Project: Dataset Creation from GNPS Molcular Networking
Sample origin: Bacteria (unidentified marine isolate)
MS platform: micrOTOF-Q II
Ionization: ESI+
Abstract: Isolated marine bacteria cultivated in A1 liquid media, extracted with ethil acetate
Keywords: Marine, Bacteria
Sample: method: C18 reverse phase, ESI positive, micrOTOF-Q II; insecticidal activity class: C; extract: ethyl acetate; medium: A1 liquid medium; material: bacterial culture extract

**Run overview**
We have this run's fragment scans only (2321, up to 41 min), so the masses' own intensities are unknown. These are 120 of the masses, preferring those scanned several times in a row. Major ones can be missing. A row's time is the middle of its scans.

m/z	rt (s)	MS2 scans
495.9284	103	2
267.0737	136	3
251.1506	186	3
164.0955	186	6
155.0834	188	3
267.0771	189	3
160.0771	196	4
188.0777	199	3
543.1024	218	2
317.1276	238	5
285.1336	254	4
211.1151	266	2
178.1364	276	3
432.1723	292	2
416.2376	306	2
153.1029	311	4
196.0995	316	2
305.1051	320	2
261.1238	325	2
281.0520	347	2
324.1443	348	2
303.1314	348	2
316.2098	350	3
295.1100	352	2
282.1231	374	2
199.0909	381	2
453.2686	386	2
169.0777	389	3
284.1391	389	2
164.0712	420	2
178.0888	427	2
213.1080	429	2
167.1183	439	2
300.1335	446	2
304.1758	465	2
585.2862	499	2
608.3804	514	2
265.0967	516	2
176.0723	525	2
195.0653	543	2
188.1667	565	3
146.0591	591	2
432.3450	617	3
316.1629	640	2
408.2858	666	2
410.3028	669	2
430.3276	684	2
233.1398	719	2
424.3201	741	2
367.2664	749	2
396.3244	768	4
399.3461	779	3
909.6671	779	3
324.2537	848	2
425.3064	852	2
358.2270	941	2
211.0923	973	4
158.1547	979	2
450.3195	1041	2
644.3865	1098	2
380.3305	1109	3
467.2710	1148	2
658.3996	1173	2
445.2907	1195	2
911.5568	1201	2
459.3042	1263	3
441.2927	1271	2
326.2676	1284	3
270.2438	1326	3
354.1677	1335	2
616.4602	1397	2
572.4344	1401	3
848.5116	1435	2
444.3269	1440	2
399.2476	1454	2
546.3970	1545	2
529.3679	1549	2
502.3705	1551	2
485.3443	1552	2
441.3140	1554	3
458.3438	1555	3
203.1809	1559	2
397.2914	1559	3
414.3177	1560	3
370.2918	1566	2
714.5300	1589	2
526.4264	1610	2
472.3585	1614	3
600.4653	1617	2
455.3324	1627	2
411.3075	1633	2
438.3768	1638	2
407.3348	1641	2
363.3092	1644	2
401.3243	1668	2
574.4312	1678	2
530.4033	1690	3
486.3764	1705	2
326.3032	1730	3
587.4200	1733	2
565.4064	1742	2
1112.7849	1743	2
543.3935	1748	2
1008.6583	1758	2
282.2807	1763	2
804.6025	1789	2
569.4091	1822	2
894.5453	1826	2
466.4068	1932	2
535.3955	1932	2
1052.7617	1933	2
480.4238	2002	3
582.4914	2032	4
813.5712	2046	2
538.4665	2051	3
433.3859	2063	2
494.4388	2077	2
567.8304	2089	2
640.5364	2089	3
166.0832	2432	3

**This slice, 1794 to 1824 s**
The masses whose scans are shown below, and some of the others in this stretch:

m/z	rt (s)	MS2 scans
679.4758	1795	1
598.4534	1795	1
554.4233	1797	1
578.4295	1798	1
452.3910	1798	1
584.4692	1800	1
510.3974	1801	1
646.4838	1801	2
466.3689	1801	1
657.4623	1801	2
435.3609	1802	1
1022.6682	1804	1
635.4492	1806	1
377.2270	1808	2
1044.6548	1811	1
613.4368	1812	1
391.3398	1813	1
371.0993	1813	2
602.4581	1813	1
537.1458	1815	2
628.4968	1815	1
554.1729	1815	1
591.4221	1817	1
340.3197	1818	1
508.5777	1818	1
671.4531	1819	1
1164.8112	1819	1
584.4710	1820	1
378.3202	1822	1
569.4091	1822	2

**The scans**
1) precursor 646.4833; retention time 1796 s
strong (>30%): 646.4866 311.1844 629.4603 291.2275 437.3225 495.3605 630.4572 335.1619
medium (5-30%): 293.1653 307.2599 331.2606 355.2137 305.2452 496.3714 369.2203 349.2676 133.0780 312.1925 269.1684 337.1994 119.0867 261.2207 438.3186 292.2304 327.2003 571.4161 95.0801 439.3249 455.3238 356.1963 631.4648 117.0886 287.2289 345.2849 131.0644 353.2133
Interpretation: Tentative formulas, best first: C34H68N3O6S+ 0.21.

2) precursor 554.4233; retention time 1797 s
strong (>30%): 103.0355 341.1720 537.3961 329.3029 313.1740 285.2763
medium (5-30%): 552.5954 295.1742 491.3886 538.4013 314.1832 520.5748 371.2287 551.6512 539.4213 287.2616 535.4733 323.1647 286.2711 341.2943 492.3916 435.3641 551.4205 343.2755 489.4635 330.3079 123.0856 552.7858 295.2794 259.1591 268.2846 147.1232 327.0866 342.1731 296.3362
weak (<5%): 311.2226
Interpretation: Mass differences fit NH3 to 537.3961. Small ions: 147.1232 C5H15N4O+.

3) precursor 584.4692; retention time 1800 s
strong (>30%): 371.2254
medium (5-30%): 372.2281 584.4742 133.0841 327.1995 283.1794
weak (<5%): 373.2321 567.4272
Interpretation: Ion formula probably C30H66NO9+. A better scan would help confirm this. Confidence 0.69.
Peak assignments: 584.4742 = precursor | 371.2254 = C16H35O9+ | 327.1995 = C14H31O8+ | 133.0841 = C6H13O3+
Structure candidates for C30H62O9 [M+NH4]+, most likely first: CCCCCCCCCCCCCCOCCOCCOCCOCCOCCOCCOCCOCCO (0.24) | not listed (0.76)

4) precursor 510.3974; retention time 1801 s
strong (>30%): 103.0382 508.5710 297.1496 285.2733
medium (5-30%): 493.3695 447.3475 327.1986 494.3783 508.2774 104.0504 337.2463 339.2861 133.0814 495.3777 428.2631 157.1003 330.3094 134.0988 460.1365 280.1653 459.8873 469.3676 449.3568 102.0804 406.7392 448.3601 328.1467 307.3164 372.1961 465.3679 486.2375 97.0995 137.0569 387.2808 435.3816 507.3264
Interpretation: Mass differences fit NH3 to 493.3695. Small ions: 103.0382 C4H7O3+, 97.0995 C7H13+.

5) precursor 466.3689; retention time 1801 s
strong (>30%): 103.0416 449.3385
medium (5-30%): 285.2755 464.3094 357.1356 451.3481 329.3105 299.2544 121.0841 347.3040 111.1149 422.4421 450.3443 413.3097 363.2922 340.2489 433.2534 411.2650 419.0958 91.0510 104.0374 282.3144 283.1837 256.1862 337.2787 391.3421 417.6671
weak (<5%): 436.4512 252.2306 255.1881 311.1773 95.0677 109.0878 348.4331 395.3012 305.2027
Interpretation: Mass differences fit NH3 to 449.3385. Small ions: 121.0841 C5H13O3+, 111.1149 C8H15+. Tentative formulas, best first: C26H48N3O4+ 0.18.

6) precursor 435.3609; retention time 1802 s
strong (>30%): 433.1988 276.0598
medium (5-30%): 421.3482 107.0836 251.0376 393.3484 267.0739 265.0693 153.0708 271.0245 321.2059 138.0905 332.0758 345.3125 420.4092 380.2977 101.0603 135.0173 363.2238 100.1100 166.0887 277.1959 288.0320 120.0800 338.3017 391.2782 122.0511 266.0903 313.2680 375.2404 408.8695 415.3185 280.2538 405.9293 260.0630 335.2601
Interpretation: Mass differences fit C2H2O to 393.3484. Small ions: 100.1100 C6H14N+.

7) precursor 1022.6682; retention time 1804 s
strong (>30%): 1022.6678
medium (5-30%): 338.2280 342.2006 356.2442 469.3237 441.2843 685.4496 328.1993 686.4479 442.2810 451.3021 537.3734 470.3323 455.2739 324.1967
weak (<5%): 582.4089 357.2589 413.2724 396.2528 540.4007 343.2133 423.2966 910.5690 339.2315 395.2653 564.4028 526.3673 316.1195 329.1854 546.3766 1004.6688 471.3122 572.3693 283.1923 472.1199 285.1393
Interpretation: Likely Surfactin B, CC(C)CCCCCCCCC1CC(=O)NC(CCC(=O)O)C(=O)NC(CC(C)C)C(=O)NC(CC(C)C)C(=O)NC(C(C)C)C(=O)NC(CC(=O)O)C(=O)NC(CC(C)C)C(=O)NC(CC(C)C)C(=O)O1 or a close isomer (C52H91N7O13, [M+H]+). Confidence 0.75. Class: Peptidomimetics.
Peak assignments: 1022.6678 = precursor | 1004.6688 = C52H90N7O12+ (loss of H2O)
Structure candidates for C52H91N7O13 [M+H]+, most likely first: Surfactin B, CC(C)CCCCCCCCC1CC(=O)NC(CCC(=O)O)C(=O)NC(CC(C)C)C(=O)NC(CC(C)C)C(=O)NC(C(C)C)C(=O)NC(CC(=O)O)C(=O)NC(CC(C)C)C(=O)NC(CC(C)C)C(=O)O1 (0.33) | Surfactin, CCCCCCCCCCCC1CC(=O)NC(CCC(=O)O)C(=O)NC(CC(C)C)C(=O)NC(CC(C)C)C(=O)NC(C(C)C)C(=O)NC(CC(=O)O)C(=O)NC(CC(C)C)C(=O)NC(CC(C)C)C(=O)O1 (0.04) | not listed (0.63)

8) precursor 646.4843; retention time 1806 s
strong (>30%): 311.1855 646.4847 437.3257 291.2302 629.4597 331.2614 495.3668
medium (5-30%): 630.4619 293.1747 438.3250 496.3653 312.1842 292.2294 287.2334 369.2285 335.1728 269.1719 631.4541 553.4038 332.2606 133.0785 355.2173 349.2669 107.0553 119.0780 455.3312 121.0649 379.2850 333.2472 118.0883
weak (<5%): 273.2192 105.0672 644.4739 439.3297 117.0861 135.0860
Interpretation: Ion formula probably C35H68NO9+. Confidence 0.63.
Peak assignments: 646.4847 = precursor | 629.4597 = C35H65O9+ (loss of NH3) | 553.4038 = C32H57O7+ | 455.3312 = C26H47O6+ (loss of C9H21NO3) | 332.2606 = C21H34NO2+ | 331.2614 = C22H35O2+ | 311.1855 = C17H27O5+ | 293.1747 = C17H25O4+ | 291.2302 = C19H31O2+ | 287.2334 = C20H31O+ | 273.2192 = C19H29O+ | 269.1719 = C15H25O4+ | 121.0649 = C8H9O+

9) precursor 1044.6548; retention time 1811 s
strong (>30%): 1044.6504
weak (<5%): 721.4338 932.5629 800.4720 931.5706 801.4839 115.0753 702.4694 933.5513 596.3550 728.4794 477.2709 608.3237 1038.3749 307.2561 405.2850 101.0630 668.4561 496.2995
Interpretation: Likely formula C52H91N7O13 ([M+Na]+, ion C52H91N7NaO13+). Confidence 0.79. Class: Peptidomimetics.
Peak assignments: 1044.6504 = precursor | 115.0753 = C6H11O2+
Structure candidates for C52H91N7O13 [M+Na]+, most likely first: Surfactin B, CC(C)CCCCCCCCC1CC(=O)NC(CCC(=O)O)C(=O)NC(CC(C)C)C(=O)NC(CC(C)C)C(=O)NC(C(C)C)C(=O)NC(CC(=O)O)C(=O)NC(CC(C)C)C(=O)NC(CC(C)C)C(=O)O1 (0.07) | Surfactin, CCCCCCCCCCCC1CC(=O)NC(CCC(=O)O)C(=O)NC(CC(C)C)C(=O)NC(CC(C)C)C(=O)NC(C(C)C)C(=O)NC(CC(=O)O)C(=O)NC(CC(C)C)C(=O)NC(CC(C)C)C(=O)O1 (0.04) | [Leu4]Surfactin, CC(C)CCCCCCCC1CC(=O)NC(CCC(=O)O)C(=O)NC(CC(C)C)C(=O)NC(CC(C)C)C(=O)NC(CC(C)C)C(=O)NC(CC(=O)O)C(=O)NC(CC(C)C)C(=O)NC(CC(C)C)C(=O)O1 (0.04) | not listed (0.85)

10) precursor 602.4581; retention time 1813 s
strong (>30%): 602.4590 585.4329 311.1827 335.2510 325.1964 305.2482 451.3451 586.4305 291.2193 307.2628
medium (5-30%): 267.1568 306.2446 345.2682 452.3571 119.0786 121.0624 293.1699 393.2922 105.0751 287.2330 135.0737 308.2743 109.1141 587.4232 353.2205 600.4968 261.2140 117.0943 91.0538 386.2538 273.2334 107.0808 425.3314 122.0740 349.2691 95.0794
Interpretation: Mass differences fit NH3 to 585.4329.

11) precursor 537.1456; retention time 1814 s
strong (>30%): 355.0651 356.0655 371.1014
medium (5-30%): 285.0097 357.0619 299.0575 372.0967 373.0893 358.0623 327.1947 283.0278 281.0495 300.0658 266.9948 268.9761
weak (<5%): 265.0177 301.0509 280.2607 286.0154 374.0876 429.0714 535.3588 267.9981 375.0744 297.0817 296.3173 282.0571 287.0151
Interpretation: Likely siloxane background ion. Confidence 0.95.

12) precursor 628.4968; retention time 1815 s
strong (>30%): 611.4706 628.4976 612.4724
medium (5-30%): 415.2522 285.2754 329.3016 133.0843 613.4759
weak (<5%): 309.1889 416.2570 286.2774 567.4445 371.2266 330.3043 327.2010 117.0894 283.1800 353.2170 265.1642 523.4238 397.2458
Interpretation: Ion formula probably C32H70NO10+. Confidence 0.81. Class: Organooxygen compounds.
Peak assignments: 628.4976 = precursor | 611.4706 = C32H67O10+ (loss of NH3) | 415.2522 = C18H39O10+ | 329.3016 = C20H41O3+ | 309.1889 = C14H29O7+ | 285.2754 = C18H37O2+ | 133.0843 = C6H13O3+

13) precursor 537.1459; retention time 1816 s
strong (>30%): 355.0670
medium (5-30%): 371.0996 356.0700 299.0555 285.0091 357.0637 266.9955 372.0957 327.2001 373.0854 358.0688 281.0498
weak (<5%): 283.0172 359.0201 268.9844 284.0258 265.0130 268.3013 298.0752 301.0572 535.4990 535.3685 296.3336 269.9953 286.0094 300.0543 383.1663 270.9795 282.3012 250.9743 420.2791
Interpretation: Likely siloxane background ion. Confidence 0.95.

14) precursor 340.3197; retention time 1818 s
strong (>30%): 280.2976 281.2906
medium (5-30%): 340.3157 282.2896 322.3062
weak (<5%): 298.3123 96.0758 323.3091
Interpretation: Ion formula probably C21H42NO2+. Confidence 0.72.
Peak assignments: 340.3157 = precursor | 322.3062 = C21H40NO+ (loss of H2O) | 298.3123 = C19H40NO+ (loss of C2H2O) | 280.2976 = C19H38N+ (loss of C2H4O2)
Structure candidates for C21H41NO2 [M+H]+, most likely first: 3-[[(Z)-octadec-9-enyl]amino]propanoic acid, CCCCCCCCC=CCCCCCCCCNCCC(=O)O (0.20) | not listed (0.80)

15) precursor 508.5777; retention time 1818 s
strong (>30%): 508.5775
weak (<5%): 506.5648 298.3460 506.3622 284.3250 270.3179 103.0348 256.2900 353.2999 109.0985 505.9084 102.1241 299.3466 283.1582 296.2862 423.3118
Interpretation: Ion formula probably C35H74N+. A better scan would help confirm this.

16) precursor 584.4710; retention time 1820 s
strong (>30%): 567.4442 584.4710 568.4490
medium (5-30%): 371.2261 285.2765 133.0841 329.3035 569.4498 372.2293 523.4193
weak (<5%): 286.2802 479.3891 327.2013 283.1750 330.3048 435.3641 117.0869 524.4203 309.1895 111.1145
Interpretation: Tentatively CCCCCCCCCCCCCCOCCOCCOCCOCCOCCOCCOCCOCCO or a related isomer (C30H62O9, [M+NH4]+). Confidence 0.56. Class: Organooxygen compounds.
Peak assignments: 584.4710 = precursor | 567.4442 = C30H63O9+ (loss of NH3) | 523.4193 = C28H59O8+ (loss of C2H7NO) | 479.3891 = C26H55O7+ (loss of C4H11NO2) | 371.2261 = C16H35O9+ | 327.2013 = C14H31O8+ | 285.2765 = C18H37O2+ | 133.0841 = C6H13O3+

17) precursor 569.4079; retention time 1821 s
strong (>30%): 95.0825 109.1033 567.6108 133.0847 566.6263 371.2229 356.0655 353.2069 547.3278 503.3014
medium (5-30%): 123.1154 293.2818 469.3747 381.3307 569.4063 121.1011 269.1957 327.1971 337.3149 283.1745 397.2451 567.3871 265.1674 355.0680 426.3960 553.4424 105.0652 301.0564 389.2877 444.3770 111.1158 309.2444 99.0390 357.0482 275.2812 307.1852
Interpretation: Small ions: 121.1011 C9H13+, 111.1158 C8H15+.

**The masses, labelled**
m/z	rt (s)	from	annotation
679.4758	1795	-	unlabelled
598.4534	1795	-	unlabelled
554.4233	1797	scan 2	unlabelled
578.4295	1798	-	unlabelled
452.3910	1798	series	probably a PEG-type polymer or detergent, in a series 44.026 Da apart in neutral mass
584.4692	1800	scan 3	tentatively C30H66NO9+, in a PEG-type series, so probably a contaminant
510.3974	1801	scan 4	unlabelled
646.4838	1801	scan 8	tentatively C35H68NO9+
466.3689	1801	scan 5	unlabelled
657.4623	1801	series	probably a PEG-type polymer or detergent, in a series 44.026 Da apart in neutral mass
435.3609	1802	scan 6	unlabelled
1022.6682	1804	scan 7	likely Surfactin B or an isomer, C52H91N7O13 [M+H]+
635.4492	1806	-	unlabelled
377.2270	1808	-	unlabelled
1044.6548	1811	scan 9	probably C52H91N7O13 [M+Na]+
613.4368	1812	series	probably a PEG-type polymer or detergent, in a series 44.026 Da apart in neutral mass
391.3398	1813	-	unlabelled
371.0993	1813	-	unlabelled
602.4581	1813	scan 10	unlabelled
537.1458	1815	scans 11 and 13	probably a siloxane background ion
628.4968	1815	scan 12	tentatively C32H70NO10+, in a PEG-type series, so probably a contaminant
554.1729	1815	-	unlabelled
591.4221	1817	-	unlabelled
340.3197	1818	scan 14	tentatively C21H42NO2+
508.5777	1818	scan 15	tentatively C35H74N+
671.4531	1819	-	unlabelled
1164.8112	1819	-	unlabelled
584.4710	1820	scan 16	tentatively CCCCCCCCCCCCCCOCCOCCOCCOCCOCCOCCOCCOCCO or an isomer, C30H62O9 [M+NH4]+, usually a lab contaminant
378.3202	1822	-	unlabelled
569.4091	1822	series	probably a PEG-type polymer or detergent, in a series 44.026 Da apart in neutral mass